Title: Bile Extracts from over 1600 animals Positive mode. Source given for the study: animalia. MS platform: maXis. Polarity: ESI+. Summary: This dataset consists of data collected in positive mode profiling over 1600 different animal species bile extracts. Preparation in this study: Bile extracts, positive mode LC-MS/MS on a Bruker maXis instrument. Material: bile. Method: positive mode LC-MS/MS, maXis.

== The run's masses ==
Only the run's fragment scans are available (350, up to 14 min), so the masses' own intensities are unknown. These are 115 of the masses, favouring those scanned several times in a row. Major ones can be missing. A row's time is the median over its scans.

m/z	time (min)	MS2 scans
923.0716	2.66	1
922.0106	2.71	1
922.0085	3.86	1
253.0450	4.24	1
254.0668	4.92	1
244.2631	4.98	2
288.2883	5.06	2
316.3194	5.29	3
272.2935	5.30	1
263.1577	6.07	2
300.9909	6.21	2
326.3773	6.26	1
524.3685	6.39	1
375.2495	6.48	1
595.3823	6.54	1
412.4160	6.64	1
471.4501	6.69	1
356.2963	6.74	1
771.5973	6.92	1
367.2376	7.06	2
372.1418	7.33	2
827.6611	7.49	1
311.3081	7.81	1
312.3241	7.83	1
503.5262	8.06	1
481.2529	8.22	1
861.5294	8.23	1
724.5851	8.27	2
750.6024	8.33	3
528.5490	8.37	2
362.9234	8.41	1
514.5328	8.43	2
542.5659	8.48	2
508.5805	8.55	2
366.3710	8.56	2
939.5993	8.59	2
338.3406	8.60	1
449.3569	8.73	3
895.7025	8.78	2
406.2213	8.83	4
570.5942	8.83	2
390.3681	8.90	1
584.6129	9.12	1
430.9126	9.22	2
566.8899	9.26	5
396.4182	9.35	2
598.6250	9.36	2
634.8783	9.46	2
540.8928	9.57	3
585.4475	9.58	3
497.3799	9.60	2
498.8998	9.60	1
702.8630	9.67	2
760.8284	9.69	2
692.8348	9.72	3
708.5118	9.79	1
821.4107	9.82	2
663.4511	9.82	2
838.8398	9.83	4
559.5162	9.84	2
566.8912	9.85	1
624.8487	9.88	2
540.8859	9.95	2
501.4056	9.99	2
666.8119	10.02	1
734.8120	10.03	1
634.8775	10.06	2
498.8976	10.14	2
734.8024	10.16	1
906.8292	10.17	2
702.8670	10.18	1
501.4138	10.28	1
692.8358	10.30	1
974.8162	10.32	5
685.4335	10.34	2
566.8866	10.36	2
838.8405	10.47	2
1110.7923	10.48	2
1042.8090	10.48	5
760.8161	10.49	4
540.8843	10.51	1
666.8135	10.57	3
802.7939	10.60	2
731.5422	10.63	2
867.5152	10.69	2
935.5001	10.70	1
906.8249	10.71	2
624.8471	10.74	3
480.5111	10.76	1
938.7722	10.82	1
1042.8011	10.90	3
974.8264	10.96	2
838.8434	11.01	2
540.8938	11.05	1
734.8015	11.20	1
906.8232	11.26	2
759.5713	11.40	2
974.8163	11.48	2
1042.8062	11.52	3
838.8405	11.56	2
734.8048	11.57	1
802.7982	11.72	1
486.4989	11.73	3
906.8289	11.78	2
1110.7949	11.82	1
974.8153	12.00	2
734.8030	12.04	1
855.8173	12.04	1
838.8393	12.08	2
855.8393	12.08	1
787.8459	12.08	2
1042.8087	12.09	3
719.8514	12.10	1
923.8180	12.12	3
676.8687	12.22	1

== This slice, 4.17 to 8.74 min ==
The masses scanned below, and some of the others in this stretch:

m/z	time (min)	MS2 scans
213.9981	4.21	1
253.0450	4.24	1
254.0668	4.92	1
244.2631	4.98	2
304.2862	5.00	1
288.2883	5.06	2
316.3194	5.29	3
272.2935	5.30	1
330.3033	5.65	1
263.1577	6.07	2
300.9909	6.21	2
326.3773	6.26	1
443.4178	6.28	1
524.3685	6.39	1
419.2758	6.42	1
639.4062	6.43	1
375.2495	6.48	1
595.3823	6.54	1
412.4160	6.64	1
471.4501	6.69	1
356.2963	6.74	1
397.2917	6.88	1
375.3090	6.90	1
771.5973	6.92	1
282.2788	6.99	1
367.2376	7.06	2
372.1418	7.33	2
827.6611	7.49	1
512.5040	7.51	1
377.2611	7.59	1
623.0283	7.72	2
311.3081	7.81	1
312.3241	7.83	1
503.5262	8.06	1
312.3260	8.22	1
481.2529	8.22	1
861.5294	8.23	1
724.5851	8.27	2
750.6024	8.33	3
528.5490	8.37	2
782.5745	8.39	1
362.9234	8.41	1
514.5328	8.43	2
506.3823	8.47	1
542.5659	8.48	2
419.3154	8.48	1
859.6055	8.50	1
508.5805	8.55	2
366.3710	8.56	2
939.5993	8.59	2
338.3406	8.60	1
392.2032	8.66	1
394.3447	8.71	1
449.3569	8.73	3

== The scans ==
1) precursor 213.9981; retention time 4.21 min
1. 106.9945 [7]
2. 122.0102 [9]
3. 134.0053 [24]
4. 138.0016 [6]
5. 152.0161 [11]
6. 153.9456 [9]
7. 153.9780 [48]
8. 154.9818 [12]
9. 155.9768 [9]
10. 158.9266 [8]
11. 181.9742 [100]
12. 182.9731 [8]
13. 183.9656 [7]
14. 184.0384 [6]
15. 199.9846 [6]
[M+H]+ of C8H7NO2S2; best candidate, uncertain: methyl 1,3-benzothiazole-2-sulfinate, COS(=O)c1nc2ccccc2s1. Confidence 0.60.
Ranked candidates for C8H7NO2S2 [M+H]+:
methyl 1,3-benzothiazole-2-sulfinate, COS(=O)c1nc2ccccc2s1 0.60
COC(=O)c1ccsc1N=CC=S 0.04
not listed 0.36
Assigned peaks:
m/z 199.9846 C7H6NO2S2+ loss of CH2
m/z 181.9742 C7H4NOS2+ loss of CH4O
m/z 153.9780 C6H4NS2+ loss of C2H4O2
m/z 152.0161 C7H6NOS+ loss of CH2OS
m/z 138.0016 C6H4NOS+ loss of C2H4OS
m/z 134.0053 C7H4NS+ loss of CH4O2S

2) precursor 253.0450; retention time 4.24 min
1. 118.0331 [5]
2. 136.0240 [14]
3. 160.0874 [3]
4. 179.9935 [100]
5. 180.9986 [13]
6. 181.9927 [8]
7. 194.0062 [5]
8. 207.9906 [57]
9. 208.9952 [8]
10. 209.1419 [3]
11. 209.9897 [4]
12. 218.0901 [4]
[M+H]+ of C11H12N2OS2; best candidate, uncertain: 2-(1,3-benzothiazol-2-ylsulfanyl)-N,N-dimethylacetamide, CN(C)C(=O)CSc1nc2ccccc2s1. Confidence 0.59. Class: Benzothiazoles.
Ranked candidates for C11H12N2OS2 [M+H]+:
2-(1,3-benzothiazol-2-ylsulfanyl)-N,N-dimethylacetamide, CN(C)C(=O)CSc1nc2ccccc2s1 0.59
not listed 0.41
Assigned peaks:
m/z 179.9935 C8H6NS2+ loss of C3H7NO
m/z 118.0331 C4H8NOS+ loss of C7H5NS

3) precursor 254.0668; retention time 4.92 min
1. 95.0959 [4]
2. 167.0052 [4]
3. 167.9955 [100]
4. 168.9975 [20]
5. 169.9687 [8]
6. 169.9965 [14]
Level 4: C9H11ClF3N3 | [M+H]+.
Assigned peaks:
m/z 169.9965 C5H4ClF3N+ loss of C4H8N2

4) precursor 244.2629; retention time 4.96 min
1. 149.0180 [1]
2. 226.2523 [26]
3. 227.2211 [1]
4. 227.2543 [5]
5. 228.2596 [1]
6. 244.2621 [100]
Ion formula C15H34NO+; adduct and structure open. Confidence 0.99.
Assigned peaks:
m/z 244.2621 C15H34NO+ (precursor)
m/z 226.2523 C15H32N+ loss of H2O

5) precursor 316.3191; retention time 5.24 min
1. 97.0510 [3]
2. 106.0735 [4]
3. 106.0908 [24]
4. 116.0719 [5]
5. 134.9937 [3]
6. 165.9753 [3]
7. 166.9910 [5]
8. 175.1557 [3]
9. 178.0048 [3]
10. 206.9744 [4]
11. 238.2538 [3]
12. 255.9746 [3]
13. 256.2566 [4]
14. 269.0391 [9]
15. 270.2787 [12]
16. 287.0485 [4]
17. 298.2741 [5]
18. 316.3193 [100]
Tentative composition C19H42NO2+. A better scan would help confirm this.

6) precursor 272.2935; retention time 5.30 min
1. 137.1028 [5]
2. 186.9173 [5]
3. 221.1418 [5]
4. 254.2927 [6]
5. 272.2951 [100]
Ion formula C17H38NO+; adduct and structure open. A better scan would help confirm this.

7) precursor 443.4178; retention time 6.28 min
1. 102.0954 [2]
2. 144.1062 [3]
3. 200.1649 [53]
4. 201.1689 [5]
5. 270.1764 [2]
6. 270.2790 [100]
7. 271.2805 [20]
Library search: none. Candidate ion formulas, none certain: C26H55N2O3+ 0.31.

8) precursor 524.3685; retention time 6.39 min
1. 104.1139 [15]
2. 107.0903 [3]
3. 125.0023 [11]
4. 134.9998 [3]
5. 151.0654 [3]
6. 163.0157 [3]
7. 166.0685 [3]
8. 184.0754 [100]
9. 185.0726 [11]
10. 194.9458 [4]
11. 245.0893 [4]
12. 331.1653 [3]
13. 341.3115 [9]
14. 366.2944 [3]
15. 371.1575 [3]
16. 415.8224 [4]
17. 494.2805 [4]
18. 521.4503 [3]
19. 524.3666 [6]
Ion formula C26H55NO7P+; adduct and structure open. Confidence 1.00. Class: Glycerophospholipids.
Assigned peaks:
m/z 524.3666 C26H55NO7P+ (precursor)
m/z 184.0754 C12H10NO+

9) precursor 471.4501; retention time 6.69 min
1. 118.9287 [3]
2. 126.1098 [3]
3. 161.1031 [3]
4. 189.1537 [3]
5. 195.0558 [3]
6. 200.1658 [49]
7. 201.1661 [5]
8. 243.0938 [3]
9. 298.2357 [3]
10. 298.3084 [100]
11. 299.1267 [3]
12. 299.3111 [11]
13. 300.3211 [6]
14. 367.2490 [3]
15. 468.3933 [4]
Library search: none. Candidate ion formulas, none certain: C28H59N2O3+ 0.40.

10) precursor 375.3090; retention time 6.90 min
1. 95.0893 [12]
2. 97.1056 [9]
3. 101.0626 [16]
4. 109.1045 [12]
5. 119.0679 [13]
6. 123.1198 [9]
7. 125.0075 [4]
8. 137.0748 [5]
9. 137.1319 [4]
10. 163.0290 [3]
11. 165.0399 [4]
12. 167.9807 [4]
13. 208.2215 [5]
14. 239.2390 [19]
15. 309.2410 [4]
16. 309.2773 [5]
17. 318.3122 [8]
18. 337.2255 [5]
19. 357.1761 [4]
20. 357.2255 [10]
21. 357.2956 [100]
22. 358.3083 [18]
Tentative composition C21H43O5+. This ion alone may not settle the call.

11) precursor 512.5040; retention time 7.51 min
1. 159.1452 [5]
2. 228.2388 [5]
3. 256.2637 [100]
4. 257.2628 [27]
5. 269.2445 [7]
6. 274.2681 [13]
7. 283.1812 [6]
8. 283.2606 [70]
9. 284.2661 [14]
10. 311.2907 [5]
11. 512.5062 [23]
Ion formula C32H66NO3+; adduct and structure open. A better scan would help confirm this. Confidence 0.96.
Assigned peaks:
m/z 512.5062 C32H66NO3+ (precursor)
m/z 283.2606 C18H35O2+
m/z 269.2445 C17H33O2+
m/z 256.2637 C16H34NO+

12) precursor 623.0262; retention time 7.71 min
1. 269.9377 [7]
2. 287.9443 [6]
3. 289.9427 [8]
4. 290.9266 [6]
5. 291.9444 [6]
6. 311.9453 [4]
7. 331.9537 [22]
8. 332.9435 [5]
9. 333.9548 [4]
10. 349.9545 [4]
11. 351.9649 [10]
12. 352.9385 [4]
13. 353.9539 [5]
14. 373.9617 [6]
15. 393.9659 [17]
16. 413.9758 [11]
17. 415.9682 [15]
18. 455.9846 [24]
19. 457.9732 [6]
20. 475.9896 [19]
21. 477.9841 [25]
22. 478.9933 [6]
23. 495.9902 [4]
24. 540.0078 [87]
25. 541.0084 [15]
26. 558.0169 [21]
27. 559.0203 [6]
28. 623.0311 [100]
Reads as inorganic or metal-containing ion. A better scan would help confirm this. Confidence 0.78.

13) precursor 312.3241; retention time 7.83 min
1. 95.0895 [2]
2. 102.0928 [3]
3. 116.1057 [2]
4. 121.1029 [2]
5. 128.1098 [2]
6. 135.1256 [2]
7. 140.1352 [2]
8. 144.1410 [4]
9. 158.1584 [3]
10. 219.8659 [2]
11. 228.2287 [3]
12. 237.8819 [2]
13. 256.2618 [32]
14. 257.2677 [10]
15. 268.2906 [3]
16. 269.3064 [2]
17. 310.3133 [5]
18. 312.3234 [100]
[M+H]+ of C20H41NO; a weak lead is N-ethyloctadecanamide, CCCCCCCCCCCCCCCCCC(=O)NCC or something close to it. A better scan would help confirm this. Confidence 0.51.
Assigned peaks:
m/z 312.3234 C20H42NO+ (precursor)
m/z 256.2618 C16H34NO+ loss of C4H8
m/z 116.1057 C6H14NO+ loss of C14H28

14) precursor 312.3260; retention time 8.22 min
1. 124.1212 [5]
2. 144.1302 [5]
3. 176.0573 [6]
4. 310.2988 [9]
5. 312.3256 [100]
Ion formula C20H42NO+; adduct and structure open. A better scan would help confirm this.

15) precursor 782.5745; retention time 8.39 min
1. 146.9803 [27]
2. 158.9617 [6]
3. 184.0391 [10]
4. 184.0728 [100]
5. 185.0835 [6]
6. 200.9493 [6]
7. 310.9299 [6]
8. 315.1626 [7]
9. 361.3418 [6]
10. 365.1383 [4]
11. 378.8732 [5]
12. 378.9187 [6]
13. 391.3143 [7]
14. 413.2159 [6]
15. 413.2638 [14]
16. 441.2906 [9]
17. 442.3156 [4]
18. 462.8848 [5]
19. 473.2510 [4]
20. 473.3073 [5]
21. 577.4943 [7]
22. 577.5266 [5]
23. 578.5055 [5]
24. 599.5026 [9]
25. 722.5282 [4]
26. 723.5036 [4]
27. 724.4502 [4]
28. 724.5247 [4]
Probably PC 36:4, C44H80NO8P, as [M+H]+. A better scan would help confirm this. Confidence 0.76.
Assigned peaks:
m/z 599.5026 C39H67O4+ loss of C5H14NO4P
m/z 577.5266 C34H74O4P+
m/z 577.4943 C33H70O5P+
m/z 184.0728 C5H15NO4P+
m/z 184.0391 C11H6NO2+

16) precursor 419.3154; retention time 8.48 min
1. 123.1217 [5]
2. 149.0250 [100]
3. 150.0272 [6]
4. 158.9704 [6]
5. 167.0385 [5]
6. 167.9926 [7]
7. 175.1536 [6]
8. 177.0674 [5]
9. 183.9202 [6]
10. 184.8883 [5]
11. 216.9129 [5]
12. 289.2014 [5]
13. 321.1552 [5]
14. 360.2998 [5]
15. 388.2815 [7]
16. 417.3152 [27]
Tentative composition C26H43O4+. A better scan would help confirm this. Some main peaks are unassigned, so the spectrum may be mixed.

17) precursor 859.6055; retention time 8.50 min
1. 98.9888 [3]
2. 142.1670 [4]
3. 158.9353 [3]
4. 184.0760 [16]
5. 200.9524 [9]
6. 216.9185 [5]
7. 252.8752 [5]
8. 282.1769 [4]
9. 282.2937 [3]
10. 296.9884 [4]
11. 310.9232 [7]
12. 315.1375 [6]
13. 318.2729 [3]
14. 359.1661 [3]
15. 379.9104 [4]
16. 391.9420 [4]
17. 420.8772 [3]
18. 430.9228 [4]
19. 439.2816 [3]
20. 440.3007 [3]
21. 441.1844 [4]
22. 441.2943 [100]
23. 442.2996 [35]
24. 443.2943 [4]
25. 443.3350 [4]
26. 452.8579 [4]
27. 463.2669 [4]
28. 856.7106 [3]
Ion formula C52H84NaO8+; adduct and structure open. A better scan would help confirm this. Confidence 0.97.
Assigned peaks:
m/z 441.2943 C26H42NaO4+

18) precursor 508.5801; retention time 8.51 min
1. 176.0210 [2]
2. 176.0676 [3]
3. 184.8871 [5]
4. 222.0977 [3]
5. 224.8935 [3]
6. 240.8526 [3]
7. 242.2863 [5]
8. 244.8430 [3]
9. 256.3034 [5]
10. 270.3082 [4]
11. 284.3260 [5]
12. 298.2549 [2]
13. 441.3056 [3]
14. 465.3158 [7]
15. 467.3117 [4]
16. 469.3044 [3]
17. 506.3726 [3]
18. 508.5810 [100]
Tentative composition C35H74N+. A better scan would help confirm this.

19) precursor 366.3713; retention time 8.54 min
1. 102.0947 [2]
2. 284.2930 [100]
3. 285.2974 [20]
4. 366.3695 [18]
Likely N-cyclohexyloctadecanamide, CCCCCCCCCCCCCCCCCC(=O)NC1CCCCC1 or a close isomer (C24H47NO, [M+H]+). Confidence 0.78. Class: Fatty Acyls.
Assigned peaks:
m/z 366.3695 C24H48NO+ (precursor)
m/z 284.2930 C18H38NO+ loss of C6H10

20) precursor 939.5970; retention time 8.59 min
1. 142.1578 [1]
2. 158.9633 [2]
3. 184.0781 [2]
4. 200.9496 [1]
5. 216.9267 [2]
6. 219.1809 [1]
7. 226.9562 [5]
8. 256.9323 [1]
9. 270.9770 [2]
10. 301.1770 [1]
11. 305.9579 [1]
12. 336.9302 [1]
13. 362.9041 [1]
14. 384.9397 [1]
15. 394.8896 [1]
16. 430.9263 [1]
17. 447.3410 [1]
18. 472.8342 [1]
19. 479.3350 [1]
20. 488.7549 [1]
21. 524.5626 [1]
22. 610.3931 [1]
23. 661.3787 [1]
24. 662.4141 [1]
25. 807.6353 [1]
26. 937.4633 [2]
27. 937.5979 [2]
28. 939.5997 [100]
Tentative composition C51H88O13P+. A better scan would help confirm this.

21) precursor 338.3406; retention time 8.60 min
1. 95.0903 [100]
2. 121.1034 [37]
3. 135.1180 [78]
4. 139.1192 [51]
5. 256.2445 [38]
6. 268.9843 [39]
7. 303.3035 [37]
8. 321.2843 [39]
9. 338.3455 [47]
Tentative composition C22H44NO+. A better scan would help confirm this. Some main peaks are unassigned, so the spectrum may be mixed.

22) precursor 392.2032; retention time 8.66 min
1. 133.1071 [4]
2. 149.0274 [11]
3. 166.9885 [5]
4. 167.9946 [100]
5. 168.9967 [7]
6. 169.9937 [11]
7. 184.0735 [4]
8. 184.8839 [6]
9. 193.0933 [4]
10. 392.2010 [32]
Ion C22H34NOS2+, likely [M+H]+ of C22H33NOS2; structure open. Confidence 0.81.
Ranked candidates for C22H33NOS2 [M+H]+:
CCCCCCCCCCCCCCC(=O)Sc1nc2ccccc2s1 (in silico) 0.14
not listed 0.86
Assigned peaks:
m/z 167.9946 C7H6NS2+

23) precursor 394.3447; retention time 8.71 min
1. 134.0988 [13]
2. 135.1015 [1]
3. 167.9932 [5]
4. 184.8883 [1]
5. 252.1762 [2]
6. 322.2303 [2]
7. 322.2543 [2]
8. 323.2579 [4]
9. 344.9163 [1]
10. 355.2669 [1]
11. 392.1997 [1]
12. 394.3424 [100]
Ion formula C28H44N+; adduct and structure open.

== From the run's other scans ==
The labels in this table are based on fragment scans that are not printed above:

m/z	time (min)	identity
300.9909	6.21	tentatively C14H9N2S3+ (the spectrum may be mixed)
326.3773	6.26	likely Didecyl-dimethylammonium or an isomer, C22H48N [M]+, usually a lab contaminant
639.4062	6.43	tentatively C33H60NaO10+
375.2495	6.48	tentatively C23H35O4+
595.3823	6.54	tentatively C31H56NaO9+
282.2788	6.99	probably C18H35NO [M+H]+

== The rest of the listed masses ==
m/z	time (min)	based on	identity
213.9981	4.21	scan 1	tentatively methyl 1,3-benzothiazole-2-sulfinate, C8H7NO2S2 [M+H]+, usually a lab contaminant
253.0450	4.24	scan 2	tentatively 2-(1,3-benzothiazol-2-ylsulfanyl)-N,N-dimethylacetamide, C11H12N2OS2 [M+H]+, usually a lab contaminant
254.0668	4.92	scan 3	probably C9H11ClF3N3 [M+H]+
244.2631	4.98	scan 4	C15H34NO+
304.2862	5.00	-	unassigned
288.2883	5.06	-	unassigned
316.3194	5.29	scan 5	tentatively C19H42NO2+
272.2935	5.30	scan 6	probably C17H38NO+
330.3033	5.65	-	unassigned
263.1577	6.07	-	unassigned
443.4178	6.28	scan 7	unassigned
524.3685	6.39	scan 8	C26H55NO7P+
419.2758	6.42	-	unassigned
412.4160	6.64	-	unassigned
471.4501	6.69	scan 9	unassigned
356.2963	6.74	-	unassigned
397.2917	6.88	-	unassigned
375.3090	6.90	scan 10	tentatively C21H43O5+
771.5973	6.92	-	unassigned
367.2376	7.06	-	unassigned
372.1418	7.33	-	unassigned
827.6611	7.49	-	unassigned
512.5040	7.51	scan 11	probably C32H66NO3+
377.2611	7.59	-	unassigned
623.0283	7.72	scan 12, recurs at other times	probably an inorganic or metal-containing ion (perhaps background, or a peak's tail)
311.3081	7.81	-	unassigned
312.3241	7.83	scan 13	tentatively N-ethyloctadecanamide or an isomer, C20H41NO [M+H]+, usually a lab contaminant
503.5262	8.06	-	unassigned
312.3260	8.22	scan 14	probably C20H42NO+
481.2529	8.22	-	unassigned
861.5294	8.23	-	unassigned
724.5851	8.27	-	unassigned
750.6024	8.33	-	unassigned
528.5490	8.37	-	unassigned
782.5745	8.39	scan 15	likely PC 36:4, C44H80NO8P [M+H]+
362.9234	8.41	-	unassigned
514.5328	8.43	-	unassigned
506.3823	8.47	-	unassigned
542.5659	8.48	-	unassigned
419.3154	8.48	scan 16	tentatively C26H43O4+ (the spectrum may be mixed)
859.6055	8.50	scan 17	probably C52H84NaO8+
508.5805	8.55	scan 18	tentatively C35H74N+
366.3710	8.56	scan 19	likely N-cyclohexyloctadecanamide or an isomer, C24H47NO [M+H]+, usually a lab contaminant
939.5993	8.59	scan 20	tentatively C51H88O13P+
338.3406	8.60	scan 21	tentatively C22H44NO+ (the spectrum may be mixed)
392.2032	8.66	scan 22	probably C22H33NOS2 [M+H]+
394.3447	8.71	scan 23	probably C28H44N+
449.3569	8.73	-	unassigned